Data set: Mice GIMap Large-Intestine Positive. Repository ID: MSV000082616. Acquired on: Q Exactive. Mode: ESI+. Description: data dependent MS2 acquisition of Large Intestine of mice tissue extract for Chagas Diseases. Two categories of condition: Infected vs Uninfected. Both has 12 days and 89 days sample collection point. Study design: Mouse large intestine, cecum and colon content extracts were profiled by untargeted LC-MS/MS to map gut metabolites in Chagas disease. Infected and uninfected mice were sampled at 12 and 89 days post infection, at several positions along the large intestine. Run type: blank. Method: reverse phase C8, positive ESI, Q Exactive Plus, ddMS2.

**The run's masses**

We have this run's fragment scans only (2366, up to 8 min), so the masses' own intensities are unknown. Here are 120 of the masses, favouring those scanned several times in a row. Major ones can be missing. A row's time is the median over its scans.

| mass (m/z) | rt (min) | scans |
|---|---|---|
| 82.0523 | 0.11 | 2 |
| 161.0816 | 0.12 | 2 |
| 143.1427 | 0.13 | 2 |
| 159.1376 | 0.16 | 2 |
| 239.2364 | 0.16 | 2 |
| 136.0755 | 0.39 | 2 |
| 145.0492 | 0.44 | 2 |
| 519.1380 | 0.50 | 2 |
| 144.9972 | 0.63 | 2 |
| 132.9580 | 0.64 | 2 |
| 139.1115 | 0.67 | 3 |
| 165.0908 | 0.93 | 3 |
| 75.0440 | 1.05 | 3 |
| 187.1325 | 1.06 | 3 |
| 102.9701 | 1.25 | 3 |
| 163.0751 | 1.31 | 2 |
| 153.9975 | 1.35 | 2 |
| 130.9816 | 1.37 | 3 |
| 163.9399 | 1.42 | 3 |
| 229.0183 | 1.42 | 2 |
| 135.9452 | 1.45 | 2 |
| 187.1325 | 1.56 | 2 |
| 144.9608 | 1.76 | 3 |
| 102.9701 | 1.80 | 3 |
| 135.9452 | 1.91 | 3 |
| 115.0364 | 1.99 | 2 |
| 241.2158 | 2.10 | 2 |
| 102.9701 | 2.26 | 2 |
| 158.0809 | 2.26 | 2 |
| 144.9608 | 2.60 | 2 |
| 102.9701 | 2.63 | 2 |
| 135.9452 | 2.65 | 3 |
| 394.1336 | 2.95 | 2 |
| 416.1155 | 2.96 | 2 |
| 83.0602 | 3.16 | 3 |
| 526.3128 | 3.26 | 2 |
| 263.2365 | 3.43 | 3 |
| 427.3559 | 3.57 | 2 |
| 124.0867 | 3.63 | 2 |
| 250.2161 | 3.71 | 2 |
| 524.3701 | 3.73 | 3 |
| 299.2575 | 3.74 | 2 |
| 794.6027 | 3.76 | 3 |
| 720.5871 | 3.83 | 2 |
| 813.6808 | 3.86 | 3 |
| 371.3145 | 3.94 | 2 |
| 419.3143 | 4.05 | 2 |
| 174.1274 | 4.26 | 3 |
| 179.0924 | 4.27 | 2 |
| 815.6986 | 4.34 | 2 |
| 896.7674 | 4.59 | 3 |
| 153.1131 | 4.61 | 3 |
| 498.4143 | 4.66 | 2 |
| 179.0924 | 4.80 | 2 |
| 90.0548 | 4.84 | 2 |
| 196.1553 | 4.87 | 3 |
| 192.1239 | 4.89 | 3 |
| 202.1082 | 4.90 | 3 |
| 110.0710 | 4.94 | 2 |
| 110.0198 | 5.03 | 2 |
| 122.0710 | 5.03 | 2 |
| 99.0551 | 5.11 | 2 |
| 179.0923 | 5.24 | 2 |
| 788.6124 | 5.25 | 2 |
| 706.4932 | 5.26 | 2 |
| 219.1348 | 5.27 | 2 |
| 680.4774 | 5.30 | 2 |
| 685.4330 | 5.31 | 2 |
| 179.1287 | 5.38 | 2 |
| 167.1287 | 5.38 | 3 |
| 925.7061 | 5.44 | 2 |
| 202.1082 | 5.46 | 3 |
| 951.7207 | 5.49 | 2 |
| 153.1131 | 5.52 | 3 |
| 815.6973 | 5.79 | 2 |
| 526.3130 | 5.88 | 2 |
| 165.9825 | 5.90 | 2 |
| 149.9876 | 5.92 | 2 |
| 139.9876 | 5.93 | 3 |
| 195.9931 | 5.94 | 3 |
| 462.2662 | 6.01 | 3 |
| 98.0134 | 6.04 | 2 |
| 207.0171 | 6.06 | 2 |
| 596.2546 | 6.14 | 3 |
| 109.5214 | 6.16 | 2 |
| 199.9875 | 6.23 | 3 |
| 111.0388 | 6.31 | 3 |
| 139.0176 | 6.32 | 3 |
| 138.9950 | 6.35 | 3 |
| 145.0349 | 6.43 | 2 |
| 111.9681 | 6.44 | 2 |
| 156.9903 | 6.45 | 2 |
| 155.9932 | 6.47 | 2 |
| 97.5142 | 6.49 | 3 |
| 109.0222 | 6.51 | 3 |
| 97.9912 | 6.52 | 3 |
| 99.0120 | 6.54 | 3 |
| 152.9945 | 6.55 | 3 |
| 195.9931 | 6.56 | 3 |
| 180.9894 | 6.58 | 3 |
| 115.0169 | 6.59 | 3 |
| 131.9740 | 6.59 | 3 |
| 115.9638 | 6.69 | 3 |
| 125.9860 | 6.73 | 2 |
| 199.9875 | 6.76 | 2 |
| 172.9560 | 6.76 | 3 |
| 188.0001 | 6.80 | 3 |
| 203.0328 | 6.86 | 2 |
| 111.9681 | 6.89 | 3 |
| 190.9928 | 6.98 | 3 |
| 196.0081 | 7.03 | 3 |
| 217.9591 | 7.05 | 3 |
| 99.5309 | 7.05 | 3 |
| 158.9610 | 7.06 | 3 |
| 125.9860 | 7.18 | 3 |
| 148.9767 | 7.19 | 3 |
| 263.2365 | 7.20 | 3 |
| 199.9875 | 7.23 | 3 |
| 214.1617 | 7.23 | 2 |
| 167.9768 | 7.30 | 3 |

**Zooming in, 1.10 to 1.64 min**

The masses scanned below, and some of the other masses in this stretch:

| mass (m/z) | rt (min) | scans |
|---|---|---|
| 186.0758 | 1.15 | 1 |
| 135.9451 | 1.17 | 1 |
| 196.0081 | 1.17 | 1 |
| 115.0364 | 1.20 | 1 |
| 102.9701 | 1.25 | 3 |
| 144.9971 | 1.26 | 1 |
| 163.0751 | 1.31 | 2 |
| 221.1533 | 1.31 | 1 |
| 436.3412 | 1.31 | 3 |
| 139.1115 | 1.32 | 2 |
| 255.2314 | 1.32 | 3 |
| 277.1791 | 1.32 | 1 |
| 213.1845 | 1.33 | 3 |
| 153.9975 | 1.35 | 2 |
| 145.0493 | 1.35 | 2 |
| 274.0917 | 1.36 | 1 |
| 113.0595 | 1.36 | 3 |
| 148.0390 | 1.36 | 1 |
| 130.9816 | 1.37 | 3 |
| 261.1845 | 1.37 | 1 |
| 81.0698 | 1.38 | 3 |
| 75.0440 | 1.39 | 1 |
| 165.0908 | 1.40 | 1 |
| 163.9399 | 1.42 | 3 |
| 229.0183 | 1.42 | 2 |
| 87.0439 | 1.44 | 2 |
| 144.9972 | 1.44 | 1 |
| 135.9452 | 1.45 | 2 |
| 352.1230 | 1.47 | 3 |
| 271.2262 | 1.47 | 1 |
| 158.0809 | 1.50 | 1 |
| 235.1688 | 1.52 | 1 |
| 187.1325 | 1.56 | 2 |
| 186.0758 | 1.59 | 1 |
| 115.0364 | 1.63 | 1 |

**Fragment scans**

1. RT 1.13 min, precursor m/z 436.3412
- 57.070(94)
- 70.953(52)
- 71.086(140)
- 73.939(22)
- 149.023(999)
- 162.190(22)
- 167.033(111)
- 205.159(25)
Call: Assigned ions: 167.033 C8H7O4+, 149.023 C8H5O3+, 71.086 C5H11+, 57.070 C4H9+. Likely formula C26H42O4 ([M+NH4]+, ion C26H46NO4+). (p = 0.92). Likely class: Benzene and substituted derivatives.
Candidates for C26H42O4 [M+NH4]+, with the chance of each:
- Dinonyl phthalate, CCCCCCCCCOC(=O)c1ccccc1C(=O)OCCCCCCCCC 11%
- Octyl decyl phthalate, CCCCCCCCCCOC(=O)c1ccccc1C(=O)OCCCCCCCC 5%
- 1-O-heptyl 2-O-undecyl benzene-1,2-dicarboxylate, CCCCCCCCCCCOC(=O)c1ccccc1C(=O)OCCCCCCC 4%
- bis(2-ethylheptyl) benzene-1,2-dicarboxylate, CCCCCC(CC)COC(=O)c1ccccc1C(=O)OCC(CC)CCCCC 3%
- none of these 77%

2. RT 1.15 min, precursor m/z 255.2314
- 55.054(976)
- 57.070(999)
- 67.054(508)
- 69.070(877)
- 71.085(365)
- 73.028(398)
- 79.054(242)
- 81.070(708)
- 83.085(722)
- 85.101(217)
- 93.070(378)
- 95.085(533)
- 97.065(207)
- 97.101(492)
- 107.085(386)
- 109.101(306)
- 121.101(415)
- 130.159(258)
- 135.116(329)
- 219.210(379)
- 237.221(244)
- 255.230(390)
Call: Peaks explained: 57.070 C4H9+, 55.054 C4H7+. Ion formula C16H31O2+; adduct and structure open. (p = 1.00) Likely class: Fatty Acyls.

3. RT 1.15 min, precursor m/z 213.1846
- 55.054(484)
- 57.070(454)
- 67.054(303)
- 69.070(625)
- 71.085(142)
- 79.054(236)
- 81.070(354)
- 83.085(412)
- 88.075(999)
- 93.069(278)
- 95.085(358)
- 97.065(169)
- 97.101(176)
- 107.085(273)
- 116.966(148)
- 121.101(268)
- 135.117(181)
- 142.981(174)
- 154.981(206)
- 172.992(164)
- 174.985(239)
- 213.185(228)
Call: Small ions: 95.085 C7H11+, 83.085 C6H11+, 69.070 C5H9+, 57.070 C4H9+, 55.054 C4H7+. No confident formula. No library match.

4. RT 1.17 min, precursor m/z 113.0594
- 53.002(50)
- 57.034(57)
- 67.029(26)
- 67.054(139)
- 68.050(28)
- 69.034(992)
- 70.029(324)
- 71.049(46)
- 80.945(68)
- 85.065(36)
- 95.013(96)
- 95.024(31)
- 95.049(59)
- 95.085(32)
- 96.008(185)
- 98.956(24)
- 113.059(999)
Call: Fragments: 95.049 C6H7O+, 71.049 C4H7O+, 69.034 C4H5O+, 67.054 C5H7+, 57.034 C3H5O+, 53.002 C3HO+. Ion formula C6H9O2+; adduct and structure open. (p = 1.00)

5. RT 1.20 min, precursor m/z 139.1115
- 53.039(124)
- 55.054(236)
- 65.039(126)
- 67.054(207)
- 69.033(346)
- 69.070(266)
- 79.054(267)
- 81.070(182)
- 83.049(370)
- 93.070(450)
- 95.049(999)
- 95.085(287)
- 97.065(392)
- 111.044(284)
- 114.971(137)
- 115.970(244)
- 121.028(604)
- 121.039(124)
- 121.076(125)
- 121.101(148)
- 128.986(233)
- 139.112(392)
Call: Precursor loses H2O to 121.101, C3H6 to 97.065, C2H6O to 93.070, C4H8 to 83.049. Likely formula C9H14O ([M+H]+, ion C9H15O+). (p = 0.86)

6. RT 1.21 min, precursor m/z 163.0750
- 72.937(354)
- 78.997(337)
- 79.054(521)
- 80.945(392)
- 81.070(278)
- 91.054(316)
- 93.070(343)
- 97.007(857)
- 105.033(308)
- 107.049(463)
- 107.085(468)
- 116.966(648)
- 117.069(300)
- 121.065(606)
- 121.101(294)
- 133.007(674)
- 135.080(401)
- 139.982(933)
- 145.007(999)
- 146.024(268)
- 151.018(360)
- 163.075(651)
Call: Precursor loses CO to 135.080, C2H2O to 121.065, CH2O2 to 117.069. Best ion formula, uncertain: C10H11O2+.

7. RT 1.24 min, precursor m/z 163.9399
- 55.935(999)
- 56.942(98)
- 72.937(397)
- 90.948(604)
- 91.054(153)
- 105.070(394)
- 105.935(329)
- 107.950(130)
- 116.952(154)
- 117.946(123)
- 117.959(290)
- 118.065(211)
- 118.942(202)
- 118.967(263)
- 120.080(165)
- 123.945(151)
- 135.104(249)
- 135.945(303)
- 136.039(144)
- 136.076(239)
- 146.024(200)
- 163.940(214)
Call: Reads as inorganic or metal-containing ion. (p = 0.80)

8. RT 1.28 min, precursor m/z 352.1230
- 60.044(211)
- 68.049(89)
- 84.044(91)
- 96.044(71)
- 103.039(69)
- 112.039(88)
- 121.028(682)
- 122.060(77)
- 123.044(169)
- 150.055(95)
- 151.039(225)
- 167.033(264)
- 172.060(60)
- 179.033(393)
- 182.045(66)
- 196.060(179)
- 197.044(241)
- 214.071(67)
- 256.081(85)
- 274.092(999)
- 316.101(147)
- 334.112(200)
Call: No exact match. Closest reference: Aceneuramic acid, CC(=O)NC(C(O)CC(=O)C(=O)O)C(O)C(O)C(O)CO ([M+H]+ 310.1133), shifted by +42.0106 (+C2H2O). That gives C13H21NO10 ([M+H]+). Probably an acetyl group added; the site is not known. Treat the relationship as a lead only.

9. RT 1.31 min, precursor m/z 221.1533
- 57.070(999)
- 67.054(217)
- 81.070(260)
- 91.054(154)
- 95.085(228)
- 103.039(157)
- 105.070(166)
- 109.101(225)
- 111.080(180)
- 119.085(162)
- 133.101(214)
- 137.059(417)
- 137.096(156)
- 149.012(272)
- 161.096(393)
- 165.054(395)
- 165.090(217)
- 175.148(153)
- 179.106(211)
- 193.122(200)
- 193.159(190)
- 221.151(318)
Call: Peaks explained: 161.096 C11H13O+, 137.059 C8H9O2+, 109.101 C8H13+, 95.085 C7H11+, 81.070 C6H9+, 57.070 C4H9+. Ion formula C14H21O2+; adduct and structure open. (p = 1.00)

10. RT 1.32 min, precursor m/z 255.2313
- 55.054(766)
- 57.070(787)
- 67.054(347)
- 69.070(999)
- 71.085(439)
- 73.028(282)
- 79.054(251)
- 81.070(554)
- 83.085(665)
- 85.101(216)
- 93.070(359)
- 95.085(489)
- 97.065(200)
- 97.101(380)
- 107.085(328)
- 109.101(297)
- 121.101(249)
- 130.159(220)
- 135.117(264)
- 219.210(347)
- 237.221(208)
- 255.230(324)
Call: Fragments: 69.070 C5H9+, 57.070 C4H9+, 55.054 C4H7+. Ion formula C16H31O2+; adduct and structure open. (p = 1.00) Likely class: Fatty Acyls.

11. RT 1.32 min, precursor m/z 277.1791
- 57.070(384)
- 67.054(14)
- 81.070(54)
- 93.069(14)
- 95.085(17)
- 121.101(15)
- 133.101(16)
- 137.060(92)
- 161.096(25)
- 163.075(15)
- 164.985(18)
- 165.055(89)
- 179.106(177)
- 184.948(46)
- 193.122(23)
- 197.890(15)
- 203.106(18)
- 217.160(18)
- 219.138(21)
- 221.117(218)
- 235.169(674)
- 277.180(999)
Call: Precursor loses C2H2O to 235.169, C4H8 to 221.117. Peaks explained: 235.169 C15H23O2+, 57.070 C4H9+. Likely formula C17H24O3 ([M+H]+, ion C17H25O3+). (p = 0.77).
Candidates for C17H24O3 [M+H]+, with the chance of each:
- (2,6-ditert-butyl-4-formylphenyl) acetate, CC(=O)Oc1c(C(C)(C)C)cc(C=O)cc1C(C)(C)C 38%
- (2,4-ditert-butyl-6-formylphenyl) acetate, CC(=O)Oc1c(C=O)cc(C(C)(C)C)cc1C(C)(C)C 5%
- (3,6-ditert-butyl-2-formylphenyl) acetate, CC(=O)Oc1c(C(C)(C)C)ccc(C(C)(C)C)c1C=O 3%
- CC(=O)OC=C1C=C(C(C)(C)C)C(=O)C(C(C)(C)C)=C1 3%
- none of these 51%

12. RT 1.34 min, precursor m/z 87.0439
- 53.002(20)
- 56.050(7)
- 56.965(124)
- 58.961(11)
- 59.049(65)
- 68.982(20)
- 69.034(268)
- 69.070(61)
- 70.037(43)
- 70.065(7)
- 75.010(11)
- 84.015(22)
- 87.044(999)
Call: Precursor loses H2O to 69.034, CO to 59.049. Tentatively gamma-Butyrolactone, O=C1CCCO1 (C4H6O2, [M+H]+). (p = 0.54).
Candidates for C4H6O2 [M+H]+, with the chance of each:
- gamma-Butyrolactone, O=C1CCCO1 54%
- Crotonic acid, CC=CC(=O)O 4%
- none of these 42%

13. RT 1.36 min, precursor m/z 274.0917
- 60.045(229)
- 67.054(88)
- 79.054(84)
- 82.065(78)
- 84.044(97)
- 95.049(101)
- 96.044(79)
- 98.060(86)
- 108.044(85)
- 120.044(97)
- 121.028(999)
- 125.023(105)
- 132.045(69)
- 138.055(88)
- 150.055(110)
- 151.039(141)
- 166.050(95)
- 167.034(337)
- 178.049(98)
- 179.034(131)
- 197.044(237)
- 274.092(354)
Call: Likely formula C11H19NO9 ([M+H-2H2O]+, ion C11H16NO7+). (p = 0.92) Likely class: Organooxygen compounds.

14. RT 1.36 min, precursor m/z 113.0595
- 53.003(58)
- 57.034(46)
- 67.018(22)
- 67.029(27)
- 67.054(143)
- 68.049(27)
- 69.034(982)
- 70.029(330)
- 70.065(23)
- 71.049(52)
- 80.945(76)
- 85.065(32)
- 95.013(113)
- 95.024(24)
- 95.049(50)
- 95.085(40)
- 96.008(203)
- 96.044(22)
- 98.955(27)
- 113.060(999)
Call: Peaks explained: 95.049 C6H7O+, 71.049 C4H7O+, 69.034 C4H5O+, 67.054 C5H7+, 57.034 C3H5O+, 53.003 C3HO+. Ion formula C6H9O2+; adduct and structure open. (p = 1.00)

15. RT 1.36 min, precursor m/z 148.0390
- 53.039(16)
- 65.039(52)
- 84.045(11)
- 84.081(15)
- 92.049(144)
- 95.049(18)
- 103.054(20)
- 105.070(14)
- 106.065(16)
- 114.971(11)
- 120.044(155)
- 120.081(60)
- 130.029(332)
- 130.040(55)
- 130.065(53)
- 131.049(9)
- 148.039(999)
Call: Likely formula C8H5NO2 ([M+H]+, ion C8H6NO2+). (p = 0.99). Likely class: Indoles and derivatives.
Candidates for C8H5NO2 [M+H]+, with the chance of each:
- Isatin, O=C1C(O)=Nc2ccccc21 36%
- Phthalimide, O=C1N=C(O)c2ccccc21 8%
- none of these 56%

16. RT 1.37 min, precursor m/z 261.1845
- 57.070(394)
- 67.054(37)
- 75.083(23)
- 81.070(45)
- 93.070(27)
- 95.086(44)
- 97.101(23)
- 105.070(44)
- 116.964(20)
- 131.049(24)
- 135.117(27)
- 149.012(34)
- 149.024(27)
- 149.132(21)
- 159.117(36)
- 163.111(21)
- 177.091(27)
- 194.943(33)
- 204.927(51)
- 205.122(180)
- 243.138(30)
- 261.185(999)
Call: Fragment formulas: 205.122 C13H17O2+, 81.070 C6H9+, 57.070 C4H9+. Ion formula C17H25O2+; adduct and structure open. (p = 0.98).
Candidates for C17H24O2 [M+H]+, with the chance of each:
- 3-(3,5-ditert-butylphenyl)prop-2-enoic acid, CC(C)(C)c1cc(C=CC(=O)O)cc(C(C)(C)C)c1 6%
- 2,6-ditert-butyl-4-(1-hydroxyprop-2-ynyl)phenol, C#CC(O)c1cc(C(C)(C)C)c(O)c(C(C)(C)C)c1 4%
- none of these 90%

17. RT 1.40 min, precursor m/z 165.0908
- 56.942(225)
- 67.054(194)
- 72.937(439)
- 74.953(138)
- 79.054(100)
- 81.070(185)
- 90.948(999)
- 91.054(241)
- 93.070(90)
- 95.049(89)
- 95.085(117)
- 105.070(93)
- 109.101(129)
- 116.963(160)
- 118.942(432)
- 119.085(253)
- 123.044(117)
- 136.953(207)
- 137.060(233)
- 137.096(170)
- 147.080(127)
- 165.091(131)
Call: Precursor loses H2O to 147.080, CO to 137.096, C2H4 to 137.060, CH2O2 to 119.085. Peaks explained: 119.085 C9H11+, 91.054 C7H7+. Ion formula C10H13O2+; adduct and structure open.

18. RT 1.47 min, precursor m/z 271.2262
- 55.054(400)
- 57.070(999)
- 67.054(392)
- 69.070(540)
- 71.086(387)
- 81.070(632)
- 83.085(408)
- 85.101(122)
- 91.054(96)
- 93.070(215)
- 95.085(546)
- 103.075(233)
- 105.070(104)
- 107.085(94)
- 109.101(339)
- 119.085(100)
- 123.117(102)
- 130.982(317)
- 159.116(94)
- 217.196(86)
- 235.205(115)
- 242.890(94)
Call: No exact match. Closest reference: MG 12:0 ([M+H-H2O]+ 257.2111), shifted by +14.0157 (+CH2). Ion formula C16H31O3+. The link is tentative.

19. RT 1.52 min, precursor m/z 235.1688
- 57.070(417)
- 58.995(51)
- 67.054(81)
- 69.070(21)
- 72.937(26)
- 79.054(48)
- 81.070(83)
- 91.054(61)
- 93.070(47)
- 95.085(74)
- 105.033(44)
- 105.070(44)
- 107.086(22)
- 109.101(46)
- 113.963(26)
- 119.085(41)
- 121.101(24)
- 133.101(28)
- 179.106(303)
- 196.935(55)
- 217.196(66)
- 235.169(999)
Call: Precursor loses C4H8 to 179.106. Peaks explained: 179.106 C11H15O2+, 57.070 C4H9+. Tentatively 3,5-Ditert-butyl-4-hydroxybenzaldehyde, CC(C)(C)c1cc(C=O)cc(C(C)(C)C)c1O (C15H22O2, [M+H]+). (p = 0.51).
Candidates for C15H22O2 [M+H]+, with the chance of each:
- 3,5-Ditert-butyl-4-hydroxybenzaldehyde, CC(C)(C)c1cc(C=O)cc(C(C)(C)C)c1O 51%
- 3,5-Di-tert-butylsalicylaldehyde, CC(C)(C)c1cc(C=O)c(O)c(C(C)(C)C)c1 12%
- none of these 37%

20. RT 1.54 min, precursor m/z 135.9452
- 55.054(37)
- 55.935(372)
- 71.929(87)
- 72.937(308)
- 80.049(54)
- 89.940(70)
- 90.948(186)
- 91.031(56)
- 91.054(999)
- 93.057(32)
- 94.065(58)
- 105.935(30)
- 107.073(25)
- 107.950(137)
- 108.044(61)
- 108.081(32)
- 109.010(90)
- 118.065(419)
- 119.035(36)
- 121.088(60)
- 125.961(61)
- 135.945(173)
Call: Precursor loses CO to 107.950. No confident formula. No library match.

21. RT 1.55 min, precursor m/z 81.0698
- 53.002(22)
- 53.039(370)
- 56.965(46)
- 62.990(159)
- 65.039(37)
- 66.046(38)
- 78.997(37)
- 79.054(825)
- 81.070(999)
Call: Precursor loses C2H4 to 53.039. Ion formula C6H9+; adduct and structure open.

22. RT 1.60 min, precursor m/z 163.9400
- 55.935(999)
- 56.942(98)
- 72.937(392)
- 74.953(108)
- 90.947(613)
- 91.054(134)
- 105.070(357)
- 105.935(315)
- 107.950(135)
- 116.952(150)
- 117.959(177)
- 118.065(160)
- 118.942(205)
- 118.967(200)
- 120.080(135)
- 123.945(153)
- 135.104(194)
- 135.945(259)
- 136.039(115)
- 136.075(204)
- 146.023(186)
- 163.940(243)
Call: Reads as inorganic or metal-containing ion. (p = 0.80)

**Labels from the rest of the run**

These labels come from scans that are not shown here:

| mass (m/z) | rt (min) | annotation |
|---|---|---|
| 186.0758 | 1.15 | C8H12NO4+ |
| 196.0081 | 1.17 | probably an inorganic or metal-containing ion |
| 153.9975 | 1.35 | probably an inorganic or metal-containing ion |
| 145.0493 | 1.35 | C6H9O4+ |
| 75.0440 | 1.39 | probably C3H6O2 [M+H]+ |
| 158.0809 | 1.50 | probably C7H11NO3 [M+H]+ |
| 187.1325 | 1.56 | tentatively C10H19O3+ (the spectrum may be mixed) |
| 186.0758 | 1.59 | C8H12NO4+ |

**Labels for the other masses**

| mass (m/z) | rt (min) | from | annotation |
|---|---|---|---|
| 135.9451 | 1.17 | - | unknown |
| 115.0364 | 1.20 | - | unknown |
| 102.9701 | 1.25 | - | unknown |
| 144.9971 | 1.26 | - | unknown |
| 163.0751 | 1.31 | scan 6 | tentatively C10H11O2+ |
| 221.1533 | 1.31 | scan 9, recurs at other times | C14H21O2+ (perhaps background, or a peak's tail) |
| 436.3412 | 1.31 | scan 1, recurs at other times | probably C26H42O4 [M+NH4]+ (perhaps background, or a peak's tail) |
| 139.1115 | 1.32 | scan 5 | probably C9H14O [M+H]+ |
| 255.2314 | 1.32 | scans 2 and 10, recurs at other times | C16H31O2+ (perhaps background, or a peak's tail) |
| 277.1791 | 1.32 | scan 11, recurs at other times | probably C17H24O3 [M+H]+ (perhaps background, or a peak's tail) |
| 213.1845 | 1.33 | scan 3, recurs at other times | unknown (perhaps background, or a peak's tail) |
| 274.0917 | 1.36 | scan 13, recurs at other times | probably C11H19NO9 [M+H-2H2O]+ (perhaps background, or a peak's tail) |
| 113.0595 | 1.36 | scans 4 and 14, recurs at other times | C6H9O2+ (perhaps background, or a peak's tail) |
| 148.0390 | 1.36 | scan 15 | probably C8H5NO2 [M+H]+ |
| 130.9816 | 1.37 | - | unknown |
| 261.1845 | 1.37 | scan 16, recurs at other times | C17H25O2+ (perhaps background, or a peak's tail) |
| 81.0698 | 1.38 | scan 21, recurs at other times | probably C6H9+ (perhaps background, or a peak's tail) |
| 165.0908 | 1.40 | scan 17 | probably C10H13O2+ |
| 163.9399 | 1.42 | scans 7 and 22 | probably an inorganic or metal-containing ion |
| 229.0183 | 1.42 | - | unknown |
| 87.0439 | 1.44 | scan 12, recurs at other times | tentatively gamma-Butyrolactone, C4H6O2 [M+H]+ (perhaps background, or a peak's tail) |
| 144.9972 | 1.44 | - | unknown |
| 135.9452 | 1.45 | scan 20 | unknown |
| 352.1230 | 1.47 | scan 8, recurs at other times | probably C13H21NO10 [M+H]+ (perhaps background, or a peak's tail) |
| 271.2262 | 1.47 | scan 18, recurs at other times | C16H31O3+ (perhaps background, or a peak's tail) |
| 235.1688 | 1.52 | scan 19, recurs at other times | tentatively 3,5-Ditert-butyl-4-hydroxybenzaldehyde, C15H22O2 [M+H]+, usually a lab contaminant (perhaps background, or a peak's tail) |
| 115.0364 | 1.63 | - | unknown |